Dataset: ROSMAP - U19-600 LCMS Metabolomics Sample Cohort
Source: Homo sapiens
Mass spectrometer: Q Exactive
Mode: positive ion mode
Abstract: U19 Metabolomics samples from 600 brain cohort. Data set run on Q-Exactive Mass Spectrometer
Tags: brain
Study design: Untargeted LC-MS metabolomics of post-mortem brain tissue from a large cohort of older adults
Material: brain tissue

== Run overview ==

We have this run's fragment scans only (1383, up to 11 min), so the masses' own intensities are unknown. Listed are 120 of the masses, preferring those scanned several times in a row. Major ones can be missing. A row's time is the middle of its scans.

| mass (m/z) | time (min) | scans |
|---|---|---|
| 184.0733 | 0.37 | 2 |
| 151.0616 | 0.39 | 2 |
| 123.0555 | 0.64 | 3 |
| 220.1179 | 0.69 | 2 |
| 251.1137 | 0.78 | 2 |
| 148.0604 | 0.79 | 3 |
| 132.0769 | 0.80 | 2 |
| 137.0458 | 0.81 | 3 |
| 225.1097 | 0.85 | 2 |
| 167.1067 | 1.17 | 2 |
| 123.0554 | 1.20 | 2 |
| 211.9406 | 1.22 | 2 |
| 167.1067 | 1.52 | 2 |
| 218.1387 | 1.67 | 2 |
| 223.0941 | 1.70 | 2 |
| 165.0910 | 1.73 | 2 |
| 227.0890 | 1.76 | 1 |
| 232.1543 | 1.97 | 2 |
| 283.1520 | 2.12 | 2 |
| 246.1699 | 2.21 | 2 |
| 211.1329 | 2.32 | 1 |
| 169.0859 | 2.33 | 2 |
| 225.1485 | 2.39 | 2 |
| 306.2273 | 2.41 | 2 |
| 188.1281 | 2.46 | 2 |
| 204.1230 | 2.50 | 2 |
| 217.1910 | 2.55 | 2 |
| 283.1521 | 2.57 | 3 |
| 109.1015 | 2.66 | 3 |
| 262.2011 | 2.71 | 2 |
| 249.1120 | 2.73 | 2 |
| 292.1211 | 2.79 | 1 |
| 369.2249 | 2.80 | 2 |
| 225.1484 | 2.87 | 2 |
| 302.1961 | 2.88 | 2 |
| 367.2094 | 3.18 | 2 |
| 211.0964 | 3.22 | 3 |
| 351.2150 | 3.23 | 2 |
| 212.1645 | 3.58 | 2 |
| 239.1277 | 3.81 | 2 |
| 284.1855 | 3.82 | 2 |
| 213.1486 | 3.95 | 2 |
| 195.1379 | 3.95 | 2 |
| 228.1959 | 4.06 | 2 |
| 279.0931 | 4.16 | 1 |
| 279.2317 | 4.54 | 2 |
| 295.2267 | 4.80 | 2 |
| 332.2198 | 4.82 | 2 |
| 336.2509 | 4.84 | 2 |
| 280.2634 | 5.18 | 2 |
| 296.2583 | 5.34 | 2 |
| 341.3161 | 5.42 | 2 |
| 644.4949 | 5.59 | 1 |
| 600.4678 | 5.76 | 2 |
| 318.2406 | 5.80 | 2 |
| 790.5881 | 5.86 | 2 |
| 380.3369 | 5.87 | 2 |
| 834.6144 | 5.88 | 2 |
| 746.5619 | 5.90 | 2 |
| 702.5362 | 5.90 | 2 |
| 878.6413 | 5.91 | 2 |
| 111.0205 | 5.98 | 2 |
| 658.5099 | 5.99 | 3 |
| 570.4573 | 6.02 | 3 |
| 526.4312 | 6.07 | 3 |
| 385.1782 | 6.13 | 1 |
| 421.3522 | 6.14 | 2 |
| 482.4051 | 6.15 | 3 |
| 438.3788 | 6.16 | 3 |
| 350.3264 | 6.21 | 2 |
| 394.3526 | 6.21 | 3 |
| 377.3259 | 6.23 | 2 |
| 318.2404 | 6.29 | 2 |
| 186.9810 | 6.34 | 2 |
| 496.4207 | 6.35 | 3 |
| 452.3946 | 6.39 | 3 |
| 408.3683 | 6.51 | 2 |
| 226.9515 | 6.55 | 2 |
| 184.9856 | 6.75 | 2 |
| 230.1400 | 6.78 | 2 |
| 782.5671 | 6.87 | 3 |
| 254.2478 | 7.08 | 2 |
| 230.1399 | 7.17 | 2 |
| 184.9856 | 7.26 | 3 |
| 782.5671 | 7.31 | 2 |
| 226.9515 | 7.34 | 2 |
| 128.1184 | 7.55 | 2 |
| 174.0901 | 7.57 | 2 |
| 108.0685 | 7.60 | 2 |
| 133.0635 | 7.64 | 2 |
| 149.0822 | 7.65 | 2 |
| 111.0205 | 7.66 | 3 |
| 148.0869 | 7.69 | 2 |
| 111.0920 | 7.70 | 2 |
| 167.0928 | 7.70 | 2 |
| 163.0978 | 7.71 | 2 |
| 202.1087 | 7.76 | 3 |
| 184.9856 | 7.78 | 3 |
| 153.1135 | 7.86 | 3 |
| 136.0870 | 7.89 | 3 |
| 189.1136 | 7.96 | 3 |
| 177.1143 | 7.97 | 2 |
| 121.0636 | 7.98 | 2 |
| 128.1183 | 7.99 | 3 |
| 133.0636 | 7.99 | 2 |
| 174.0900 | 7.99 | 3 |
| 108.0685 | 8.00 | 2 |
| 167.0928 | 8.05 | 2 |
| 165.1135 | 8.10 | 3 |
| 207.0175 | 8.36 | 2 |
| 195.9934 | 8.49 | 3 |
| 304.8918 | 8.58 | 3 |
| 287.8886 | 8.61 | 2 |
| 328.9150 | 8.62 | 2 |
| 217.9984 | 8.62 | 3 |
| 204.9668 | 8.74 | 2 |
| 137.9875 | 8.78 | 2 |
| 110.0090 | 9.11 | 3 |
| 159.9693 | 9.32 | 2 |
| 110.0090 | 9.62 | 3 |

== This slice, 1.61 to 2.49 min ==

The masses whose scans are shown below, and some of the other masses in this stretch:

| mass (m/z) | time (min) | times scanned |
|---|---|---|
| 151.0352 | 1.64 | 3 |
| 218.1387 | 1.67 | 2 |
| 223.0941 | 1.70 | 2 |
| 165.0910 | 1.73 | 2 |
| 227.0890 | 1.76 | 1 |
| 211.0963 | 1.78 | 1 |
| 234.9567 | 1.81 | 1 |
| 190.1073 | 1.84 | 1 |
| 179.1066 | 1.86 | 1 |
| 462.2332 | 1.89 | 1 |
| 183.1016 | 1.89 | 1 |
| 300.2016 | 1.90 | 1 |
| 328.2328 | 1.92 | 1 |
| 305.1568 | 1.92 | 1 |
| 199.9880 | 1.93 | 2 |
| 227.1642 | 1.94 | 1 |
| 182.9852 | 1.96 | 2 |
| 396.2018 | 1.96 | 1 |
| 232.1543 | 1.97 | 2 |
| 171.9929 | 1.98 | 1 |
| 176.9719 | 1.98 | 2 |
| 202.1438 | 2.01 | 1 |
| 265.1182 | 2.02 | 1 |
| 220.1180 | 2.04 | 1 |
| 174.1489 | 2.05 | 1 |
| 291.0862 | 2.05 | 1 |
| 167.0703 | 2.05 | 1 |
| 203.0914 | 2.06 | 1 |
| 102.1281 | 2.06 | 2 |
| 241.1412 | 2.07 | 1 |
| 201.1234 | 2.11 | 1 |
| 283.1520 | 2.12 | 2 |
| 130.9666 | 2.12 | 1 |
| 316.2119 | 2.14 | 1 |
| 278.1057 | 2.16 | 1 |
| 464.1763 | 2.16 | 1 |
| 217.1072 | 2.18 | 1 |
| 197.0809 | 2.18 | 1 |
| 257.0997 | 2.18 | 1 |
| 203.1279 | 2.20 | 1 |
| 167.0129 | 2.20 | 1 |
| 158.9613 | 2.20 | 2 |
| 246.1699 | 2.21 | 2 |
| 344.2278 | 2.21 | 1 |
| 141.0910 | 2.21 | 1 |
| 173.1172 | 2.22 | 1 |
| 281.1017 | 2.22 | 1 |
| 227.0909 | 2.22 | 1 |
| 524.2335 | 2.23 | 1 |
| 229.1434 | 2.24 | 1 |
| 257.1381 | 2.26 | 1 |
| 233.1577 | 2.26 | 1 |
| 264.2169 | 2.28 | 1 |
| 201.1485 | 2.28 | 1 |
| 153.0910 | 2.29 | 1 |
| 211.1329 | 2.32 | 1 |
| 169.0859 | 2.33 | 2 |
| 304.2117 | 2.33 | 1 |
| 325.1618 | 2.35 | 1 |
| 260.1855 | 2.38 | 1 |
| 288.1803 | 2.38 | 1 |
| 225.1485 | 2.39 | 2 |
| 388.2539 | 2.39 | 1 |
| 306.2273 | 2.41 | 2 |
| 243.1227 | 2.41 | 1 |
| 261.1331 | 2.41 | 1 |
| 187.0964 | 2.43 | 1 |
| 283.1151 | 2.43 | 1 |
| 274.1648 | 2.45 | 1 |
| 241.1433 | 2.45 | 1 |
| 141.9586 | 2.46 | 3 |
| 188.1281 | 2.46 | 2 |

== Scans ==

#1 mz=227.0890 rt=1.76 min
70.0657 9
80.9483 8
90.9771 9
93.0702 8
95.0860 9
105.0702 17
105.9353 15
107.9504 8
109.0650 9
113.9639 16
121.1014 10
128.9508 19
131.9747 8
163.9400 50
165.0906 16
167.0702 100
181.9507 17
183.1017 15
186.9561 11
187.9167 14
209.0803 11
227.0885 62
Composition C9H16NaO5+; not identified further. This ion alone may not settle the call.

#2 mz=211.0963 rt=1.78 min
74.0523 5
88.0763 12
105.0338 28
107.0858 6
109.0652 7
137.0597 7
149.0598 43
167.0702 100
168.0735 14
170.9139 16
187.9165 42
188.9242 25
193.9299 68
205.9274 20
Best ion formula, uncertain: C11H15O4+. Some main peaks are unassigned, so the spectrum may be mixed.

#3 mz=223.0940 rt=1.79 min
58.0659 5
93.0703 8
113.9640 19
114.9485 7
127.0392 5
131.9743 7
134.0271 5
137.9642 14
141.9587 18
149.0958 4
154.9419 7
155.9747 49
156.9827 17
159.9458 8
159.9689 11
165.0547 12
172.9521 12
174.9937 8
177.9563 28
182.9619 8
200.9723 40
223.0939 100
Composition C10H16NaO4+; not identified further. This ion alone may not settle the call. Some main peaks are unassigned, so the spectrum may be mixed.

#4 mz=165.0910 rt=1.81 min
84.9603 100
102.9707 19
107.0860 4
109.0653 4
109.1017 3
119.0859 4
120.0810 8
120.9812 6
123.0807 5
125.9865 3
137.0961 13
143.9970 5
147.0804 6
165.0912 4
Composition C10H13O2+; not identified further. Some main peaks are unassigned, so the spectrum may be mixed.

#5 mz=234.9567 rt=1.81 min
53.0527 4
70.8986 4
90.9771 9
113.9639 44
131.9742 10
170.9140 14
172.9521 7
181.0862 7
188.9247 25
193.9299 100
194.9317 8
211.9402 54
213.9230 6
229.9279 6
Likely inorganic or metal-containing ion.

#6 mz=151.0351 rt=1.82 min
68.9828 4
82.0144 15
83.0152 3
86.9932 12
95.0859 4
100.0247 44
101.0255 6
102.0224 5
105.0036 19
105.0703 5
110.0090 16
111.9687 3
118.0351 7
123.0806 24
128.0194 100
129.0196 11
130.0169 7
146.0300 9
Reads as magnesium adduct ion (MgC5H7N2O2+).

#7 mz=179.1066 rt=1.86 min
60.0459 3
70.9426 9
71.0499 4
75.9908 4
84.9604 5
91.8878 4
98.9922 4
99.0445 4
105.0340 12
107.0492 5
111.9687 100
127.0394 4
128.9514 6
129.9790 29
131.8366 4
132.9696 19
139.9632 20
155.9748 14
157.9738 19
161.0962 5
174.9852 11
Best ion formula, uncertain: C11H15O2+. Some main peaks are unassigned, so the spectrum may be mixed.

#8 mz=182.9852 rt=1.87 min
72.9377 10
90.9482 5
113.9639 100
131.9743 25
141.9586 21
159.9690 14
Likely inorganic or metal-containing ion.

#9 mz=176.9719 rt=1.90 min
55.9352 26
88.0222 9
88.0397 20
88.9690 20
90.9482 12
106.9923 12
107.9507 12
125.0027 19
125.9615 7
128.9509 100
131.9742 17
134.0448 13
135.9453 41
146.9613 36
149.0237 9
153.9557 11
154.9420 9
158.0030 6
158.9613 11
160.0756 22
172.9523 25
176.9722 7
Likely inorganic or metal-containing ion.

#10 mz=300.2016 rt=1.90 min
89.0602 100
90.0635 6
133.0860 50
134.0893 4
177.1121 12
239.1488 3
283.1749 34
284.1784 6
Best structure, with high confidence: Hexaethylene glycol, OCCOCCOCCOCCOCCOCCO (C12H26O7, [M+NH4]+).
Ranked candidates for C12H26O7 [M+NH4]+: Hexaethylene glycol, OCCOCCOCCOCCOCCOCCO: 0.94; not listed: 0.06
Peak formulas, by exact mass: 283.1749 C12H27O7+ loss of NH3; 133.0860 C6H13O3+; 89.0602 C4H9O2+

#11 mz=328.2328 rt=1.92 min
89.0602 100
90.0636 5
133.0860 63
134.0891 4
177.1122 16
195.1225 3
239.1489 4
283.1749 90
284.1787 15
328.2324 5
[M+NH4]+ of C14H30O7; best candidate, uncertain: CCOCCOCCOCCOCCOCCOCCO. Class: Organooxygen compounds.
Ranked candidates for C14H30O7 [M+NH4]+: CCOCCOCCOCCOCCOCCOCCO: 0.62; not listed: 0.38
Peak formulas, by exact mass: 328.2324 C14H34NO7+ precursor; 283.1749 C12H27O7+ loss of C2H7N; 239.1489 C10H23O6+ loss of C4H11NO; 177.1122 C8H17O4+; 133.0860 C6H13O3+; 89.0602 C4H9O2+

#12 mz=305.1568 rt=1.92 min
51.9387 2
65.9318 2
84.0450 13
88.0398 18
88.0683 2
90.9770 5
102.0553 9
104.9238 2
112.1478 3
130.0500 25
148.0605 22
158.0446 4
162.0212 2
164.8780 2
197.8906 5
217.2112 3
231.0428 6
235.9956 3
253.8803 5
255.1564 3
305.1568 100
Appears at about the same time as scan 10, and together they fit one molecule, C12H26O7, as [M+NH4]+ there and [M+Na]+ here. Going by this scan only: By mass alone: 130.0500 C5H8NO3+, 102.0553 C4H8NO2+, 88.0398 C3H6NO2+, 84.0450 C4H6NO+. Commonly read as 84.0450 (glutamate or glutamine fragment), though other structures fit.

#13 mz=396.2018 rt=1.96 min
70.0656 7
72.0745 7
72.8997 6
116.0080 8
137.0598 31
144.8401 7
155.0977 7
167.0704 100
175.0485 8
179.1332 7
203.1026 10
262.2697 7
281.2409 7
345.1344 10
Best ion formula, uncertain: C20H30NO7+. A better scan would help confirm this.
Peak formulas, by exact mass: 167.0704 C9H11O3+; 137.0598 C8H9O2+; 70.0656 C4H8N+

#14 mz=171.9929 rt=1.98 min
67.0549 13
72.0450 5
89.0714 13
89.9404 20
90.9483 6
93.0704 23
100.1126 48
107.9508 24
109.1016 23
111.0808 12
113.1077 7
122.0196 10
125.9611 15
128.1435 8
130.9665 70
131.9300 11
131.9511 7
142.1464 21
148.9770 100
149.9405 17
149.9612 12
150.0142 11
Likely inorganic or metal-containing ion.

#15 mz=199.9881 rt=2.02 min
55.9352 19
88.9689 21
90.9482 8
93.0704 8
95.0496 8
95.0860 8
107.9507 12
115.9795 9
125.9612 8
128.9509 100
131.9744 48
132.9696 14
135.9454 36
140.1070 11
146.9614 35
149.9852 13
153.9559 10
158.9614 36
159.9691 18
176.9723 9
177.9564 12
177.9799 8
Likely inorganic or metal-containing ion.

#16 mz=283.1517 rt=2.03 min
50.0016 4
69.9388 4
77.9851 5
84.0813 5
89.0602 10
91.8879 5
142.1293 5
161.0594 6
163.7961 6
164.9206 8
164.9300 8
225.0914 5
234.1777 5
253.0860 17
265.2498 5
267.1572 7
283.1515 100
By mass alone: 89.0602 C4H9O2+, 84.0813 C5H10N+. Commonly read as 89.0602 (polyethylene glycol unit), 84.0813 (lysine or pipecolate immonium), though other structures fit.

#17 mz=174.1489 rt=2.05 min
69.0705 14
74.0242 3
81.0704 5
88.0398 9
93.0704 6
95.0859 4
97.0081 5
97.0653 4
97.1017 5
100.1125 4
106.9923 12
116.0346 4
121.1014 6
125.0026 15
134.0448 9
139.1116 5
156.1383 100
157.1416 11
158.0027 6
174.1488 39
C9H20NO2+; most likely C9H19NO2 as [M+H]+. No structure assigned.
Ranked candidates for C9H19NO2 [M+H]+: 9-aminononanoic acid, NCCCCCCCCC(=O)O: 0.23; not listed: 0.77
Peak formulas, by exact mass: 174.1488 C9H20NO2+ precursor; 156.1383 C9H18NO+ loss of H2O; 139.1116 C9H15O+ loss of H2O + NH3; 121.1014 C9H13+ loss of 2 H2O + NH3; 97.1017 C7H13+ loss of C2H7NO2; 97.0653 C6H9O+; 95.0859 C7H11+; 93.0704 C7H9+; 88.0398 C3H6NO2+ loss of C6H14; 81.0704 C6H9+; 69.0705 C5H9+

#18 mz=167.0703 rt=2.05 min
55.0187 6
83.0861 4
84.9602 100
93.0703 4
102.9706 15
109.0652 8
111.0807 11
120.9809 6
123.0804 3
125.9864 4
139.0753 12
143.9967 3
Composition C9H11O3+; not identified further. Some main peaks are unassigned, so the spectrum may be mixed.

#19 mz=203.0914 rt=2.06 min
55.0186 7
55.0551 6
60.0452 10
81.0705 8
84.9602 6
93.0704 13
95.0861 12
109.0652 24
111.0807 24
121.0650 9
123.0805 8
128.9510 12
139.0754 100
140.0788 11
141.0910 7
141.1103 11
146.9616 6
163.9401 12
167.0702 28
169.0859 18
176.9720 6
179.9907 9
C9H15O5+; most likely C9H14O5 as [M+H]+. No structure assigned.
Peak formulas, by exact mass: 167.0702 C9H11O3+ loss of 2 H2O; 141.0910 C8H13O2+ loss of CH2O3; 139.0754 C8H11O2+ loss of CH2O2 + H2O; 123.0805 C8H11O+ loss of CH4O4; 121.0650 C8H9O+; 111.0807 C7H11O+ loss of C2H4O4; 109.0652 C7H9O+ loss of C2H6O4; 95.0861 C7H11+; 93.0704 C7H9+; 81.0705 C6H9+; 55.0551 C4H7+; 55.0186 C3H3O+

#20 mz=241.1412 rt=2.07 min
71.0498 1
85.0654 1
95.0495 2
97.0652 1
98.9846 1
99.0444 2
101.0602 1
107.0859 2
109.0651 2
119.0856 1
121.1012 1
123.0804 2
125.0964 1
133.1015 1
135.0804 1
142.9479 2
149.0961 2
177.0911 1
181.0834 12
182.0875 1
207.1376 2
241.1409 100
Best ion formula, uncertain: C11H22NaO4+.
Peak formulas, by exact mass: 241.1409 C11H22NaO4+ precursor; 181.0834 C8H14NaO3+ loss of C3H8O; 149.0961 C10H13O+; 135.0804 C9H11O+; 133.1015 C10H13+; 125.0964 C8H13O+; 123.0804 C8H11O+; 121.1012 C9H13+; 119.0856 C9H11+; 109.0651 C7H9O+; 107.0859 C8H11+; 101.0602 C5H9O2+; 99.0444 C5H7O2+; 97.0652 C6H9O+; 95.0495 C6H7O+; 85.0654 C5H9O+; 71.0498 C4H7O+

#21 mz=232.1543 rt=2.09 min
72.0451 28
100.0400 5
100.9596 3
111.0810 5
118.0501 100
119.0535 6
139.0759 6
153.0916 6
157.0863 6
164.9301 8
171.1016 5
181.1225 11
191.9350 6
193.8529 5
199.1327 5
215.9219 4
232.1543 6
Best ion formula, uncertain: C11H22NO4+.
Peak formulas, by exact mass: 232.1543 C11H22NO4+ precursor; 171.1016 C9H15O3+ loss of C2H7NO; 157.0863 C8H13O3+ loss of C3H9NO; 153.0916 C9H13O2+; 139.0759 C8H11O2+; 118.0501 C4H8NO3+; 111.0810 C7H11O+; 100.0400 C4H6NO2+; 72.0451 C3H6NO+

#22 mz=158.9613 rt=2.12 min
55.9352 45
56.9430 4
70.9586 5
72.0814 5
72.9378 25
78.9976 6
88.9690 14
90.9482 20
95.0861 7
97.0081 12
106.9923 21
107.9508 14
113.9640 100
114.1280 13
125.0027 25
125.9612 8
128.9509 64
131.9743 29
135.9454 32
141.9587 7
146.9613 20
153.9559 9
Likely salt cluster ion.

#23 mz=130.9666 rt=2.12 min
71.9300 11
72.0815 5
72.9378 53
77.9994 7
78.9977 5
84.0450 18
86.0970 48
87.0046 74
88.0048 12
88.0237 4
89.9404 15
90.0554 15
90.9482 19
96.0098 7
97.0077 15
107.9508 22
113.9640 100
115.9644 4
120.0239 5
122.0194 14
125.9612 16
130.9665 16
Reads as iron adduct ion (FeC2H5NO2+).

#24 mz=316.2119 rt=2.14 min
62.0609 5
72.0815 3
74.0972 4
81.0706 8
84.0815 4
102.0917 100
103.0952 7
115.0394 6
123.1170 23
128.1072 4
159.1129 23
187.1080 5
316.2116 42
Best ion formula, uncertain: C16H30NO5+. A better scan would help confirm this.
Peak formulas, by exact mass: 316.2116 C16H30NO5+ precursor; 123.1170 C9H15+; 115.0394 C5H7O3+; 102.0917 C5H12NO+; 81.0706 C6H9+; 74.0972 C4H12N+; 62.0609 C2H8NO+

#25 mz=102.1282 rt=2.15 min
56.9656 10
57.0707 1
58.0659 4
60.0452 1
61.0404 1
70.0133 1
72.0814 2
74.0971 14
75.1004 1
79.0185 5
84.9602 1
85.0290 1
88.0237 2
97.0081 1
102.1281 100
[M+H]+ of C6H15N; best candidate, uncertain: Triethylamine, CCN(CC)CC.

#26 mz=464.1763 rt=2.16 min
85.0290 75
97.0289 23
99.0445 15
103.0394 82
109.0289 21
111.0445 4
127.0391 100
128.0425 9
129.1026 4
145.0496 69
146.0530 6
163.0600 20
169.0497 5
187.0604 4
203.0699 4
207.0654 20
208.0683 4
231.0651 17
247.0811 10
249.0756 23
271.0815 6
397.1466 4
[M+NH4]+ of C19H26O12; a weak lead is COc1cc(OC2OC(COC(=O)CC(C)(O)CC(=O)O)C(O)C(O)C2O)ccc1O or something close to it.
Ranked candidates for C19H26O12 [M+NH4]+: COc1cc(OC2OC(COC(=O)CC(C)(O)CC(=O)O)C(O)C(O)C2O)ccc1O: 0.28; not listed: 0.72
Peak formulas, by exact mass: 271.0815 C12H15O7+; 249.0756 C13H13O5+; 247.0811 C10H15O7+; 231.0651 C13H11O4+; 207.0654 C11H11O4+; 203.0699 C12H11O3+; 187.0604 C8H11O5+; 169.0497 C8H9O4+; 163.0600 C6H11O5+; 145.0496 C6H9O4+; 127.0391 C6H7O3+; 109.0289 C6H5O2+; 103.0394 C4H7O3+; 99.0445 C5H7O2+; 97.0289 C5H5O2+; 85.0290 C4H5O2+

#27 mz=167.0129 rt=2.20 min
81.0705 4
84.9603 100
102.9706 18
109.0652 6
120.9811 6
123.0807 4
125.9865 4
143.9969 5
Likely inorganic or metal-containing ion.

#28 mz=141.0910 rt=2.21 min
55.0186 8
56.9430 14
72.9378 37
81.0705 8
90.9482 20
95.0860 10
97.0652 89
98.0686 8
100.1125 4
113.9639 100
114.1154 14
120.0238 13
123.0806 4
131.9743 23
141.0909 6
Composition C8H13O2+; not identified further. Some main peaks are unassigned, so the spectrum may be mixed.

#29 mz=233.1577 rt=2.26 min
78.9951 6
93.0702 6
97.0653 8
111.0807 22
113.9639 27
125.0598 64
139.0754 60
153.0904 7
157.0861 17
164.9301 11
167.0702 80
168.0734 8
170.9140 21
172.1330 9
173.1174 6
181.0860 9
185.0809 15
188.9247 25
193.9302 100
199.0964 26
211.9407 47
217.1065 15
Composition C11H22NO4+; not identified further. The selected precursor is its M+1 isotope peak.

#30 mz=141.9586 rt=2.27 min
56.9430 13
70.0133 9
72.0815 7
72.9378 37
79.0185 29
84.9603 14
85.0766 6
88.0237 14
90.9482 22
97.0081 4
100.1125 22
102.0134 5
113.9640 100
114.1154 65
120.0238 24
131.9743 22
Reads as iron adduct ion (FeC3H4NO2+).

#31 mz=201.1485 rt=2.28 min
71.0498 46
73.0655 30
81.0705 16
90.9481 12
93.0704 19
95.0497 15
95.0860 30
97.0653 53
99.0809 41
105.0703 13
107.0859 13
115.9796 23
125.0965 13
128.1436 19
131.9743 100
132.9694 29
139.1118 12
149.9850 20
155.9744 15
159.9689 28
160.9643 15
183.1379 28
C11H21O3+; most likely C11H20O3 as [M+H]+. No structure assigned.
Peak formulas, by exact mass: 183.1379 C11H19O2+ loss of H2O; 139.1118 C9H15O+ loss of C2H6O2; 125.0965 C8H13O+ loss of C3H8O2; 107.0859 C8H11+; 105.0703 C8H9+; 99.0809 C6H11O+; 97.0653 C6H9O+; 95.0860 C7H11+; 95.0497 C6H7O+; 93.0704 C7H9+; 81.0705 C6H9+; 73.0655 C4H9O+; 71.0498 C4H7O+

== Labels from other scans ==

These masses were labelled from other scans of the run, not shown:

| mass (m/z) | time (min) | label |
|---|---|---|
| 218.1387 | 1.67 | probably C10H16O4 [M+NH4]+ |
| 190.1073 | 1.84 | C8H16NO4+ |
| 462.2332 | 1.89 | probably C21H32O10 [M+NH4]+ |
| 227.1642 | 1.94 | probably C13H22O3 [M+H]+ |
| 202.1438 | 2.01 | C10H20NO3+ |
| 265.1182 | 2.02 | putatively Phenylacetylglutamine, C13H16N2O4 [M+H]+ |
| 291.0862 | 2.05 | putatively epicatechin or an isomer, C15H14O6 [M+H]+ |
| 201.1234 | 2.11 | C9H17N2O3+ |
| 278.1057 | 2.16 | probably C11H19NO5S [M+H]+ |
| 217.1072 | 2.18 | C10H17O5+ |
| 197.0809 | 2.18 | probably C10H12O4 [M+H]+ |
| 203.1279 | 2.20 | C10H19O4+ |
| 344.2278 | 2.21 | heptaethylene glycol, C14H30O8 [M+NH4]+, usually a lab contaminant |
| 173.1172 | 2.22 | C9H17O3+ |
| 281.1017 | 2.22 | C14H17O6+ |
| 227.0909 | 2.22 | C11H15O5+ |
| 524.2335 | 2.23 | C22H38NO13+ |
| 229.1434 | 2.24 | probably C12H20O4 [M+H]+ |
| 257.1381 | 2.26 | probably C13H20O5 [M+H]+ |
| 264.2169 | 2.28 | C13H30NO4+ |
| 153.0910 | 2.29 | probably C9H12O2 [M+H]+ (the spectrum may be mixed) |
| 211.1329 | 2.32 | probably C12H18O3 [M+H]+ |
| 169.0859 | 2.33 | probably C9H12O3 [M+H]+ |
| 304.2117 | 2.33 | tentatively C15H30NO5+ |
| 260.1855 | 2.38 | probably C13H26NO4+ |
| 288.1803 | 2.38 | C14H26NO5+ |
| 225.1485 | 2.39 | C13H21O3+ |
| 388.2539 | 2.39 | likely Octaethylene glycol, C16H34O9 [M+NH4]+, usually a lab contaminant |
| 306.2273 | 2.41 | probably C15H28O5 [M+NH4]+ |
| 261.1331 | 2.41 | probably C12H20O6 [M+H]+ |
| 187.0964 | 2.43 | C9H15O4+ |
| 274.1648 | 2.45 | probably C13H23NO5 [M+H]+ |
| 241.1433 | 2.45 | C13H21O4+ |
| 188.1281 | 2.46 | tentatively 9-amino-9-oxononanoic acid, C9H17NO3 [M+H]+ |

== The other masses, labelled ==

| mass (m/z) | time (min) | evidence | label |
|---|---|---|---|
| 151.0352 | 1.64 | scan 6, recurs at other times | probably a magnesium adduct ion (perhaps background, or a peak's tail) |
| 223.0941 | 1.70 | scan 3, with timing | probably [M+Na]+ of the molecule that gives 218.1387 (C10H16O4) |
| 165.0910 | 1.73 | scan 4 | probably C10H13O2+ (the spectrum may be mixed) |
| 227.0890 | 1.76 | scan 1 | probably C9H16NaO5+ |
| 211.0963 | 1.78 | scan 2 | tentatively C11H15O4+ (the spectrum may be mixed) |
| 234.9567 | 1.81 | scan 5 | probably an inorganic or metal-containing ion |
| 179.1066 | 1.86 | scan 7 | tentatively C11H15O2+ (the spectrum may be mixed) |
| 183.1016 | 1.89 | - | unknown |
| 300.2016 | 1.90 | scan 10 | Hexaethylene glycol, C12H26O7 [M+NH4]+, usually a lab contaminant |
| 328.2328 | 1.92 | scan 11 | tentatively CCOCCOCCOCCOCCOCCOCCO, C14H30O7 [M+NH4]+, usually a lab contaminant |
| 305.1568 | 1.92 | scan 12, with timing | probably [M+Na]+ of the molecule that gives 300.2016 (Hexaethylene glycol), usually a lab contaminant |
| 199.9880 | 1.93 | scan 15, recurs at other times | probably an inorganic or metal-containing ion (perhaps background, or a peak's tail) |
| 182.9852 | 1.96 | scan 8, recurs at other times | probably an inorganic or metal-containing ion (perhaps background, or a peak's tail) |
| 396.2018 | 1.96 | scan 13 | tentatively C20H30NO7+ |
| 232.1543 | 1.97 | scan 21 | tentatively C11H22NO4+ |
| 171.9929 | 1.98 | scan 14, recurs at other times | probably an inorganic or metal-containing ion (perhaps background, or a peak's tail) |
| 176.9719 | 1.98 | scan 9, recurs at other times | probably an inorganic or metal-containing ion (perhaps background, or a peak's tail) |
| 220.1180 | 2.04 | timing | probably [M+NH4]+ of the molecule that gives 203.0914 (C9H14O5) |
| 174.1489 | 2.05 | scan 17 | probably C9H19NO2 [M+H]+ |
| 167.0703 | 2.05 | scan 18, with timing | probably [M+H-2H2O]+ of the molecule that gives 203.0914 (C9H14O5) |
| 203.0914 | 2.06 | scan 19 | probably C9H14O5 [M+H]+ |
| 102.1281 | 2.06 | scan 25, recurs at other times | tentatively Triethylamine, C6H15N [M+H]+, usually a lab contaminant (perhaps background, or a peak's tail) |
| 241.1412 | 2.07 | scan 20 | tentatively C11H22NaO4+ |
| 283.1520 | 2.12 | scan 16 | unknown |
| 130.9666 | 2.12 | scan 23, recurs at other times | probably an iron adduct ion (perhaps background, or a peak's tail) |
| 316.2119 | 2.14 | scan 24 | tentatively C16H30NO5+ |
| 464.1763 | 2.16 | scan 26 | tentatively COc1cc(OC2OC(COC(=O)CC(C)(O)CC(=O)O)C(O)C(O)C2O)ccc1O or an isomer, C19H26O12 [M+NH4]+ |
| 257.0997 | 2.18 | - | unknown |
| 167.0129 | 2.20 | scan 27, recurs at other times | probably an inorganic or metal-containing ion (perhaps background, or a peak's tail) |
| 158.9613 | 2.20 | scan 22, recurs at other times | probably a salt cluster ion (perhaps background, or a peak's tail) |
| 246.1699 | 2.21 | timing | probably [M+NH4]+ of the molecule that gives 229.1434 (C12H20O4) |
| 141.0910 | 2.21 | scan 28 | probably C8H13O2+ (the spectrum may be mixed) |
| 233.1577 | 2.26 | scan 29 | perhaps an isotope peak of C11H22NO4+ |
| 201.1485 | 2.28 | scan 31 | probably C11H20O3 [M+H]+ |
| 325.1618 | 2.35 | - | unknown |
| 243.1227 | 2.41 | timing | probably [M+H-H2O]+ of the molecule that gives 261.1331 (C12H20O6) |
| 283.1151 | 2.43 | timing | probably [M+Na]+ of the molecule that gives 261.1331 (C12H20O6) |
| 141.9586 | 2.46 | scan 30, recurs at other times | probably an iron adduct ion (perhaps background, or a peak's tail) |

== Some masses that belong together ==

- At 1.67 min, 2 masses probably come from one molecule, C10H16O4: 218.1387 [M+NH4]+ and 223.0941 [M+Na]+.
- At 1.90 min, 2 masses probably come from one molecule, Hexaethylene glycol (C12H26O7), usually a lab contaminant: 300.2016 [M+NH4]+ and 305.1568 [M+Na]+.
- At 2.06 min, 3 masses probably come from one molecule, C9H14O5: 203.0914 [M+H]+, 220.1180 [M+NH4]+ and 167.0703 [M+H-2H2O]+.
- At 2.24 min, 2 masses probably come from one molecule, C12H20O4: 229.1434 [M+H]+ and 246.1699 [M+NH4]+.
- At 2.41 min, 3 masses probably come from one molecule, C12H20O6: 261.1331 [M+H]+, 283.1151 [M+Na]+ and 243.1227 [M+H-H2O]+.